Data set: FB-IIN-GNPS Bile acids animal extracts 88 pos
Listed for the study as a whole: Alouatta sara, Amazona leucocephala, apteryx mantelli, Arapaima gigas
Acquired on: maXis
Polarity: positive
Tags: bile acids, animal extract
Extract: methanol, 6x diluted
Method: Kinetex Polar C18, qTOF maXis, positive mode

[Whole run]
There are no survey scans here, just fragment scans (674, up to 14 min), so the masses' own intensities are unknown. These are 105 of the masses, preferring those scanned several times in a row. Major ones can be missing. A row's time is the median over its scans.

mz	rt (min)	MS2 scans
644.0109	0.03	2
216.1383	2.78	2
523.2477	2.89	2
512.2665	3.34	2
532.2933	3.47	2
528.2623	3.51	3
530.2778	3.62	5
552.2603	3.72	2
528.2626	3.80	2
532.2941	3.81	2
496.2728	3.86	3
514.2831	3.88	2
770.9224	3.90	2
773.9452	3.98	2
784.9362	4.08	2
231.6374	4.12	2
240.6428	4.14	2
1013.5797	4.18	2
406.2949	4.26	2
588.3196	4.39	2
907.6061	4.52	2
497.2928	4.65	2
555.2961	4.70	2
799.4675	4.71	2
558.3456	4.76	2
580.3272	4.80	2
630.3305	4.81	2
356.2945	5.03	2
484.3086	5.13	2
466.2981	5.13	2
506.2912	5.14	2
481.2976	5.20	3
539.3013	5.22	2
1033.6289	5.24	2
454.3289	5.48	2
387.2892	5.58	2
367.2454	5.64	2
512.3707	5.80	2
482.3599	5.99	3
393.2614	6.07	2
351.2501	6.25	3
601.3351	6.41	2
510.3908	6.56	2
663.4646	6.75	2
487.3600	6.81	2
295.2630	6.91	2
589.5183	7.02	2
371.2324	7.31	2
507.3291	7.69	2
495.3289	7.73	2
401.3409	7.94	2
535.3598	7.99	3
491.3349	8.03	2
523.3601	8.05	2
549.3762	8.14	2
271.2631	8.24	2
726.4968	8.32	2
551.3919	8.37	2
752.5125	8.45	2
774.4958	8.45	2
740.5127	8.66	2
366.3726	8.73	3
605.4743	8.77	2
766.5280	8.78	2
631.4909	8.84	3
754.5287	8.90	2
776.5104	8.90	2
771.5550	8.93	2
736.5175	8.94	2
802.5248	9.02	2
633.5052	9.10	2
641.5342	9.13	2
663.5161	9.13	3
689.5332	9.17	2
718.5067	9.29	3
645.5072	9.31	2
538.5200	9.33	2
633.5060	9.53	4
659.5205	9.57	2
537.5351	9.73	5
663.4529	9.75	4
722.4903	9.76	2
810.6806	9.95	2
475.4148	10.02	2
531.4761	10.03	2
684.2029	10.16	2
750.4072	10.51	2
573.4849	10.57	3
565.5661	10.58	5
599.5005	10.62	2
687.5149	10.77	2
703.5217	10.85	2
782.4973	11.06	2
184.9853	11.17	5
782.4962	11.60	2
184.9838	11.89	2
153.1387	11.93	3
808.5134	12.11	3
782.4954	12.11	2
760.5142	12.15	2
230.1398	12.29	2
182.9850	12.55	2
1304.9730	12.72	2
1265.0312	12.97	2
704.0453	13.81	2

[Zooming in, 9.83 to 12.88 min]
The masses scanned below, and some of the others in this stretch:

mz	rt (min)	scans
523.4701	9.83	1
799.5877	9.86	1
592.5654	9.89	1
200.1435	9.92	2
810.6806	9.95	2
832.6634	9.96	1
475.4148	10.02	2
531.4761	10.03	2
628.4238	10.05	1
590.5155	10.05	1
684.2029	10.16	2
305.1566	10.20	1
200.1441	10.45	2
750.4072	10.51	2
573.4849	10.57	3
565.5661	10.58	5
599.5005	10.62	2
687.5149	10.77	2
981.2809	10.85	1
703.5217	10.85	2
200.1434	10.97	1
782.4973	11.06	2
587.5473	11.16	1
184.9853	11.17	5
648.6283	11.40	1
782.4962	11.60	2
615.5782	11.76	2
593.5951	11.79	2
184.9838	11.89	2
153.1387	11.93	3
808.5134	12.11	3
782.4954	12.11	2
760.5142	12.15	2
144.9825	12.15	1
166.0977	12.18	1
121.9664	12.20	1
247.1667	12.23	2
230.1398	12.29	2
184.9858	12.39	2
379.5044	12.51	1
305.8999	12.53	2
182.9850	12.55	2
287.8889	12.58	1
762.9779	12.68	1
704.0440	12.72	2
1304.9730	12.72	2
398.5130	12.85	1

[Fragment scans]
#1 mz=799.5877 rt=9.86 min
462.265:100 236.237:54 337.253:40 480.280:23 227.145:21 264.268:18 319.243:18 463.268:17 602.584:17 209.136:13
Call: Unassigned.

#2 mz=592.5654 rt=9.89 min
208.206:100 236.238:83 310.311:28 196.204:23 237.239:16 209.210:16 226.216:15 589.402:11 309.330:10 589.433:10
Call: Probably Cer 38:2;O2, C38H73NO3, as [M+H]+.
Peak assignments: 310.311 = C20H40NO+; 236.238 = C16H30N+; 226.216 = C14H28NO+; 208.206 = C14H26N+

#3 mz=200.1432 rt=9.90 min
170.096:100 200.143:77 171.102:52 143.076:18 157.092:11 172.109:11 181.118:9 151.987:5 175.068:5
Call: Best ion formula, uncertain: C14H18N+. The call may need more than this one scan.
Peak assignments: 200.143 = precursor; 170.096 = C12H12N+

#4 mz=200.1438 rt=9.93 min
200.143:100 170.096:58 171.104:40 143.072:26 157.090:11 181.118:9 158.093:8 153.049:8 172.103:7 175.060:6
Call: Best ion formula, uncertain: C14H18N+. The call may need more than this one scan.
Peak assignments: 200.143 = precursor; 171.104 = C12H13N+•; 170.096 = C12H12N+; 143.072 = C10H9N+•

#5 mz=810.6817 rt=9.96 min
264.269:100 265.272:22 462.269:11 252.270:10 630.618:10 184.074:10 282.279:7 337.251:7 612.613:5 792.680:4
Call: Level 3: HexCer 18:1;O2/24:1 | C48H91NO8 | [M+H]+.
Peak assignments: 630.618 = C42H80NO2+; 282.279 = C18H36NO+; 264.269 = C18H34N+

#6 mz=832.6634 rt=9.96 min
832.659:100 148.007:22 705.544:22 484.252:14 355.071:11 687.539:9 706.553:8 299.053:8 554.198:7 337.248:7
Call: Elutes with scan 5, and the two masses fit one molecule, C48H91NO8, as [M+H]+ there and [M+Na]+ here. The ion is then C48H91NNaO8+.

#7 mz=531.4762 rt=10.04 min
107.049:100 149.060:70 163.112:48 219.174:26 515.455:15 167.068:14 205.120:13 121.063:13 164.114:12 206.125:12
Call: Formula candidates: C35H63O3+ 0.51. If right, neutral C35H62O3, [M+H]+. Assuming C35H63O3+: assigned product ions: 219.174 C15H23O+, 163.112 C11H15O+, 149.060 C9H9O2+, 107.049 C7H7O+.

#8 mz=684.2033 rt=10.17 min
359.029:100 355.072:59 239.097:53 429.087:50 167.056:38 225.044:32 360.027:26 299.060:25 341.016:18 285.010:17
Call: Reads as siloxane background ion.

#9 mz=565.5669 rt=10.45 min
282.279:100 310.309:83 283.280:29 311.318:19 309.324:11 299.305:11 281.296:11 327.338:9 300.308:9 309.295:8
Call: Likely formula C36H72N2O2 ([M+H]+, ion C36H73N2O2+).
Ranked candidates for C36H72N2O2 [M+H]+: N-[2-(hexadecanoylamino)ethyl]octadecanamide, CCCCCCCCCCCCCCCCCC(=O)NCCNC(=O)CCCCCCCCCCCCCCC (51%); something else (49%)
Peak assignments: 327.338 = C20H43N2O+; 310.309 = C20H40NO+; 299.305 = C18H39N2O+; 282.279 = C18H36NO+

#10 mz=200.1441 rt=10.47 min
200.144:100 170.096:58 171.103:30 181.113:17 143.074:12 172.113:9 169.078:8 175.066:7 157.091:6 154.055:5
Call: Best ion formula, uncertain: C14H18N+. The call may need more than this one scan.

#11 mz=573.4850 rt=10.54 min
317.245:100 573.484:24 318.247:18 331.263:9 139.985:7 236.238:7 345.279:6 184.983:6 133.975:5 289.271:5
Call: Unknown.

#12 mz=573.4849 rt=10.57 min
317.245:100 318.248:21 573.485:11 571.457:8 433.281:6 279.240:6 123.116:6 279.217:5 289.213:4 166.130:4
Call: Formula candidates: C32H65N2O6+ 0.11.

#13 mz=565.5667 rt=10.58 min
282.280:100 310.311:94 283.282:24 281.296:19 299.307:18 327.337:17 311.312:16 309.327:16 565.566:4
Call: Likely formula C36H72N2O2 ([M+H]+, ion C36H73N2O2+). Likely class: Fatty Acyls.
Ranked candidates for C36H72N2O2 [M+H]+: N-[2-(hexadecanoylamino)ethyl]octadecanamide, CCCCCCCCCCCCCCCCCC(=O)NCCNC(=O)CCCCCCCCCCCCCCC (52%); something else (48%)
Peak assignments: 565.566 = precursor; 327.337 = C20H43N2O+; 310.311 = C20H40NO+; 309.327 = C20H41N2+; 299.307 = C18H39N2O+; 282.280 = C18H36NO+

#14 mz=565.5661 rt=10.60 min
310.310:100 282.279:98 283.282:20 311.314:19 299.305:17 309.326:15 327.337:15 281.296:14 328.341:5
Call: Likely formula C36H72N2O2 ([M+H]+, ion C36H73N2O2+). Likely class: Fatty Acyls.
Ranked candidates for C36H72N2O2 [M+H]+: N-[2-(hexadecanoylamino)ethyl]octadecanamide, CCCCCCCCCCCCCCCCCC(=O)NCCNC(=O)CCCCCCCCCCCCCCC (52%); something else (48%)
Peak assignments: 327.337 = C20H43N2O+; 310.310 = C20H40NO+; 309.326 = C20H41N2+; 299.305 = C18H39N2O+; 282.279 = C18H36NO+

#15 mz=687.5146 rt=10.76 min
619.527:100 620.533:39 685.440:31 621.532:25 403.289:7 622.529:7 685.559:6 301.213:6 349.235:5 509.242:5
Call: Reads as inorganic or metal-containing ion.

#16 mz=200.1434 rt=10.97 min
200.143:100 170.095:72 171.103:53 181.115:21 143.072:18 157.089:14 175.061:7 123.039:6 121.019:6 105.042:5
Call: Best ion formula, uncertain: C14H18N+. The call may need more than this one scan.

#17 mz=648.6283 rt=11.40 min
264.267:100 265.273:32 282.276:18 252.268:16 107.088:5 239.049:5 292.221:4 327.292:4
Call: Best ion formula, uncertain: C42H82NO3+. The call may need more than this one scan.

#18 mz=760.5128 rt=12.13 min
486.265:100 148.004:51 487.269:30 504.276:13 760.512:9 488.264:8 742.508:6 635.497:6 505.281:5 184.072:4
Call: Likely formula C42H75NO7S ([M+Na]+, ion C42H75NNaO7S+). Likely class: Steroids and steroid derivatives.
Ranked candidates for C42H75NO7S [M+Na]+: CCCCCCCCCCCCCCCC(=O)OC1CCC2(C)C(CCC3C2CC(O)C2(C)C(C(C)CCC(=O)NCCS(=O)(=O)O)CCC32)C1 (45%); CCCCCCCCCCCCCCCC(=O)OC1CCC2(C)C(C1)CC(O)C1C2CCC2(C)C(C(C)CCC(=O)NCCS(=O)(=O)O)CCC12 (in silico) (6%); something else (49%)
Peak assignments: 760.512 = precursor; 742.508 = C42H73NNaO6S+; 504.276 = C26H43NNaO5S+; 488.264 = C22H43NNaO7S+; 486.265 = C26H41NNaO4S+

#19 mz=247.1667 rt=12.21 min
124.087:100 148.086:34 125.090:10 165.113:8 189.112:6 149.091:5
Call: The ion is C12H19N6+. This ion alone may not settle the call.
Peak assignments: 165.113 = C8H13N4+; 148.086 = C8H10N3+; 124.087 = C6H10N3+

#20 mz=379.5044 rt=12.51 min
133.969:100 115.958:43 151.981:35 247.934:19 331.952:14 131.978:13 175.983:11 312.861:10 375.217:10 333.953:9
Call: Reads as inorganic or metal-containing ion.

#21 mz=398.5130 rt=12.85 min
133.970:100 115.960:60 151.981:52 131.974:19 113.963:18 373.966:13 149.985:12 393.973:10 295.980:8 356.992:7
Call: Reads as inorganic or metal-containing ion.

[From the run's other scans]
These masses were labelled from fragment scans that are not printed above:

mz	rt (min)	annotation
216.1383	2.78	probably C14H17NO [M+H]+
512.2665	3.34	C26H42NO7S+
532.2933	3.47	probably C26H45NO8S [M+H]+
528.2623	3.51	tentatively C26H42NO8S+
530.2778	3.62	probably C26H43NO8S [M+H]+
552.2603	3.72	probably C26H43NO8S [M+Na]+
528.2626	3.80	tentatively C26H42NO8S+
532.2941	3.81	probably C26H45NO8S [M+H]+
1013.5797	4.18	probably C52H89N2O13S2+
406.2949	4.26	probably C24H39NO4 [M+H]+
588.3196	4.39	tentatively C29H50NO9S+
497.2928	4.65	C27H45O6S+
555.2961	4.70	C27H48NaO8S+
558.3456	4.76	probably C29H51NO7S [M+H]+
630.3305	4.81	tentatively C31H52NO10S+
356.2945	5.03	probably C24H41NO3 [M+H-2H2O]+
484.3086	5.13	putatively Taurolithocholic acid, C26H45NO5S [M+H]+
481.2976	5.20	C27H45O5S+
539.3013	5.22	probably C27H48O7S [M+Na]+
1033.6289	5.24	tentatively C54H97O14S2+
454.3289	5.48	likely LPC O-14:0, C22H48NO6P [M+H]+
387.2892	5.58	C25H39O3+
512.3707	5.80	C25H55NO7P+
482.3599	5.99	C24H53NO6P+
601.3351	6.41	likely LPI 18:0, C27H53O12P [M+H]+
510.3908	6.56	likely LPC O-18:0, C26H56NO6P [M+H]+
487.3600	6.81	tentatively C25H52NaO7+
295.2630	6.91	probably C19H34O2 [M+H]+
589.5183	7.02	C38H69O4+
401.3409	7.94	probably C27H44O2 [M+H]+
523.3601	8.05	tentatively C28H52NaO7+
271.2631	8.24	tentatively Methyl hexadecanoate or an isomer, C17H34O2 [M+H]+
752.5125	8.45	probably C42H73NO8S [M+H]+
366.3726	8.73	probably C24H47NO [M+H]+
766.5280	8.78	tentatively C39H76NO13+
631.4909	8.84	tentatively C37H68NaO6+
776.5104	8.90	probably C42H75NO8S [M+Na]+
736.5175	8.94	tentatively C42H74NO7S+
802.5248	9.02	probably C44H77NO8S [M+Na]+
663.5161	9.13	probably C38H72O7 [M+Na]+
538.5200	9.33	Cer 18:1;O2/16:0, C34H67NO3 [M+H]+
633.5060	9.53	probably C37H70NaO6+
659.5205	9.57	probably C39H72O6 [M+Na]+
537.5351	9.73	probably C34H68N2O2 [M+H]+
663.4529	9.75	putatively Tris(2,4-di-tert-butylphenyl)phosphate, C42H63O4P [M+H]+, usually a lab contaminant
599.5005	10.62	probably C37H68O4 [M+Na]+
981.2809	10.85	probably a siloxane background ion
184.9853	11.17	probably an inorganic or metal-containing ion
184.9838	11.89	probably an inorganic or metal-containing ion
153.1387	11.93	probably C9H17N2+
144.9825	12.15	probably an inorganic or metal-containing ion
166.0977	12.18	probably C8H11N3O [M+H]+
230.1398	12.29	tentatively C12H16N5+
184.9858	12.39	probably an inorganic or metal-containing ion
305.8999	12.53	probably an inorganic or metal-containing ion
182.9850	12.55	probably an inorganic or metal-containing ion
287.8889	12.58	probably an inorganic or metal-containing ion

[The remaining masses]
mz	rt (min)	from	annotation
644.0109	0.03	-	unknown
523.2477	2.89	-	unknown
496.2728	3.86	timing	probably [M+H-2H2O]+ of the molecule that gives 532.2941 (C26H45NO8S)
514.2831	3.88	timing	probably [M+H-H2O]+ of the molecule that gives 532.2941 (C26H45NO8S)
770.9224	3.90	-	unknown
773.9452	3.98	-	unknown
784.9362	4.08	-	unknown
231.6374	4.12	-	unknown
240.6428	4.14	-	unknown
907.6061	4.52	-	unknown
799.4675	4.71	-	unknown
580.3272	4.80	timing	probably [M+Na]+ of the molecule that gives 558.3456 (C29H51NO7S)
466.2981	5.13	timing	probably [M+H-H2O]+ of the molecule that gives 484.3086 (putatively Taurolithocholic acid)
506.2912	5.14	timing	probably [M+Na]+ of the molecule that gives 484.3086 (putatively Taurolithocholic acid)
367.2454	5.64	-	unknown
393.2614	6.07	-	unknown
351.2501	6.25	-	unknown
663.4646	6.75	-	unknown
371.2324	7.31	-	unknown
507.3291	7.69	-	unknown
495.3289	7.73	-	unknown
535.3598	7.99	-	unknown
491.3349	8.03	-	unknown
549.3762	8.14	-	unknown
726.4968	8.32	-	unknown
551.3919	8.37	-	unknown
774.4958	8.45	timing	probably [M+Na]+ of the molecule that gives 752.5125 (C42H73NO8S)
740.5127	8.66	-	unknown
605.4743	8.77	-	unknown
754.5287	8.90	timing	probably [M+H]+ of the molecule that gives 776.5104 (C42H75NO8S)
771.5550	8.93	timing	probably [M+NH4]+ of the molecule that gives 776.5104 (C42H75NO8S)
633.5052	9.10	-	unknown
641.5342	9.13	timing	probably [M+H]+ of the molecule that gives 663.5161 (C38H72O7)
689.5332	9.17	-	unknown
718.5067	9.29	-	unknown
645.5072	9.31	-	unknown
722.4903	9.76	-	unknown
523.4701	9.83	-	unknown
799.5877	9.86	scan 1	unknown
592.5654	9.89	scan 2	likely Cer 38:2;O2, C38H73NO3 [M+H]+
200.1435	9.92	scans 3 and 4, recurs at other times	tentatively C14H18N+ (perhaps background, or a peak's tail)
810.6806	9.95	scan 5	HexCer 18:1;O2/24:1, C48H91NO8 [M+H]+
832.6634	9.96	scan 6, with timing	probably [M+Na]+ of the molecule that gives 810.6806 (HexCer 18:1;O2/24:1)
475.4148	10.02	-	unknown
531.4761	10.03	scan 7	unknown
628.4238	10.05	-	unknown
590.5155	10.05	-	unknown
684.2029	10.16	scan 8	probably a siloxane background ion
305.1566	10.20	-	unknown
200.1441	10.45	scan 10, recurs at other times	tentatively C14H18N+ (perhaps background, or a peak's tail)
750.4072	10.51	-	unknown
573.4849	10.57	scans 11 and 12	unknown
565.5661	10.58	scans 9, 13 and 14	probably C36H72N2O2 [M+H]+
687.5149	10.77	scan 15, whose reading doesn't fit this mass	unknown
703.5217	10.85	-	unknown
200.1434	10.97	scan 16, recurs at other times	tentatively C14H18N+ (perhaps background, or a peak's tail)
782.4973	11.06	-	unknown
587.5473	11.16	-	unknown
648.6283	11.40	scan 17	tentatively C42H82NO3+
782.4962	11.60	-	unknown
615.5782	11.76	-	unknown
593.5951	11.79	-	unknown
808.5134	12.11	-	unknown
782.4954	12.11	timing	probably [M+2Na-H]+ of the molecule that gives 760.5142 (C42H75NO7S)
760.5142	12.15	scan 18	probably C42H75NO7S [M+Na]+
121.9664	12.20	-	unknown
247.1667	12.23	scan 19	probably C12H19N6+
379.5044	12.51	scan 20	probably an inorganic or metal-containing ion
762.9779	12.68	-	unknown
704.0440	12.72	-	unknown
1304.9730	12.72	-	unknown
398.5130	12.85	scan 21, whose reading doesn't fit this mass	unknown
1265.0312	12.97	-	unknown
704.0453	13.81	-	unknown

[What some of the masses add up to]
- At 3.81 min, 3 masses probably come from one molecule, C26H45NO8S: 532.2941 [M+H]+, 514.2831 [M+H-H2O]+ and 496.2728 [M+H-2H2O]+.
- At 4.76 min, 2 masses probably come from one molecule, C29H51NO7S: 558.3456 [M+H]+ and 580.3272 [M+Na]+.
- At 5.13 min, 3 masses probably come from one molecule, putatively Taurolithocholic acid (C26H45NO5S): 484.3086 [M+H]+, 506.2912 [M+Na]+ and 466.2981 [M+H-H2O]+.
- At 8.45 min, 2 masses probably come from one molecule, C42H73NO8S: 752.5125 [M+H]+ and 774.4958 [M+Na]+.
- At 8.90 min, 3 masses probably come from one molecule, C42H75NO8S: 776.5104 [M+Na]+, 754.5287 [M+H]+ and 771.5550 [M+NH4]+.
- At 9.13 min, 2 masses probably come from one molecule, C38H72O7: 663.5161 [M+Na]+ and 641.5342 [M+H]+.
- At 9.95 min, 2 masses probably come from one molecule, HexCer 18:1;O2/24:1 (C48H91NO8): 810.6806 [M+H]+ and 832.6634 [M+Na]+.
- At 12.15 min, 2 masses probably come from one molecule, C42H75NO7S: 760.5142 [M+Na]+ and 782.4954 [M+2Na-H]+.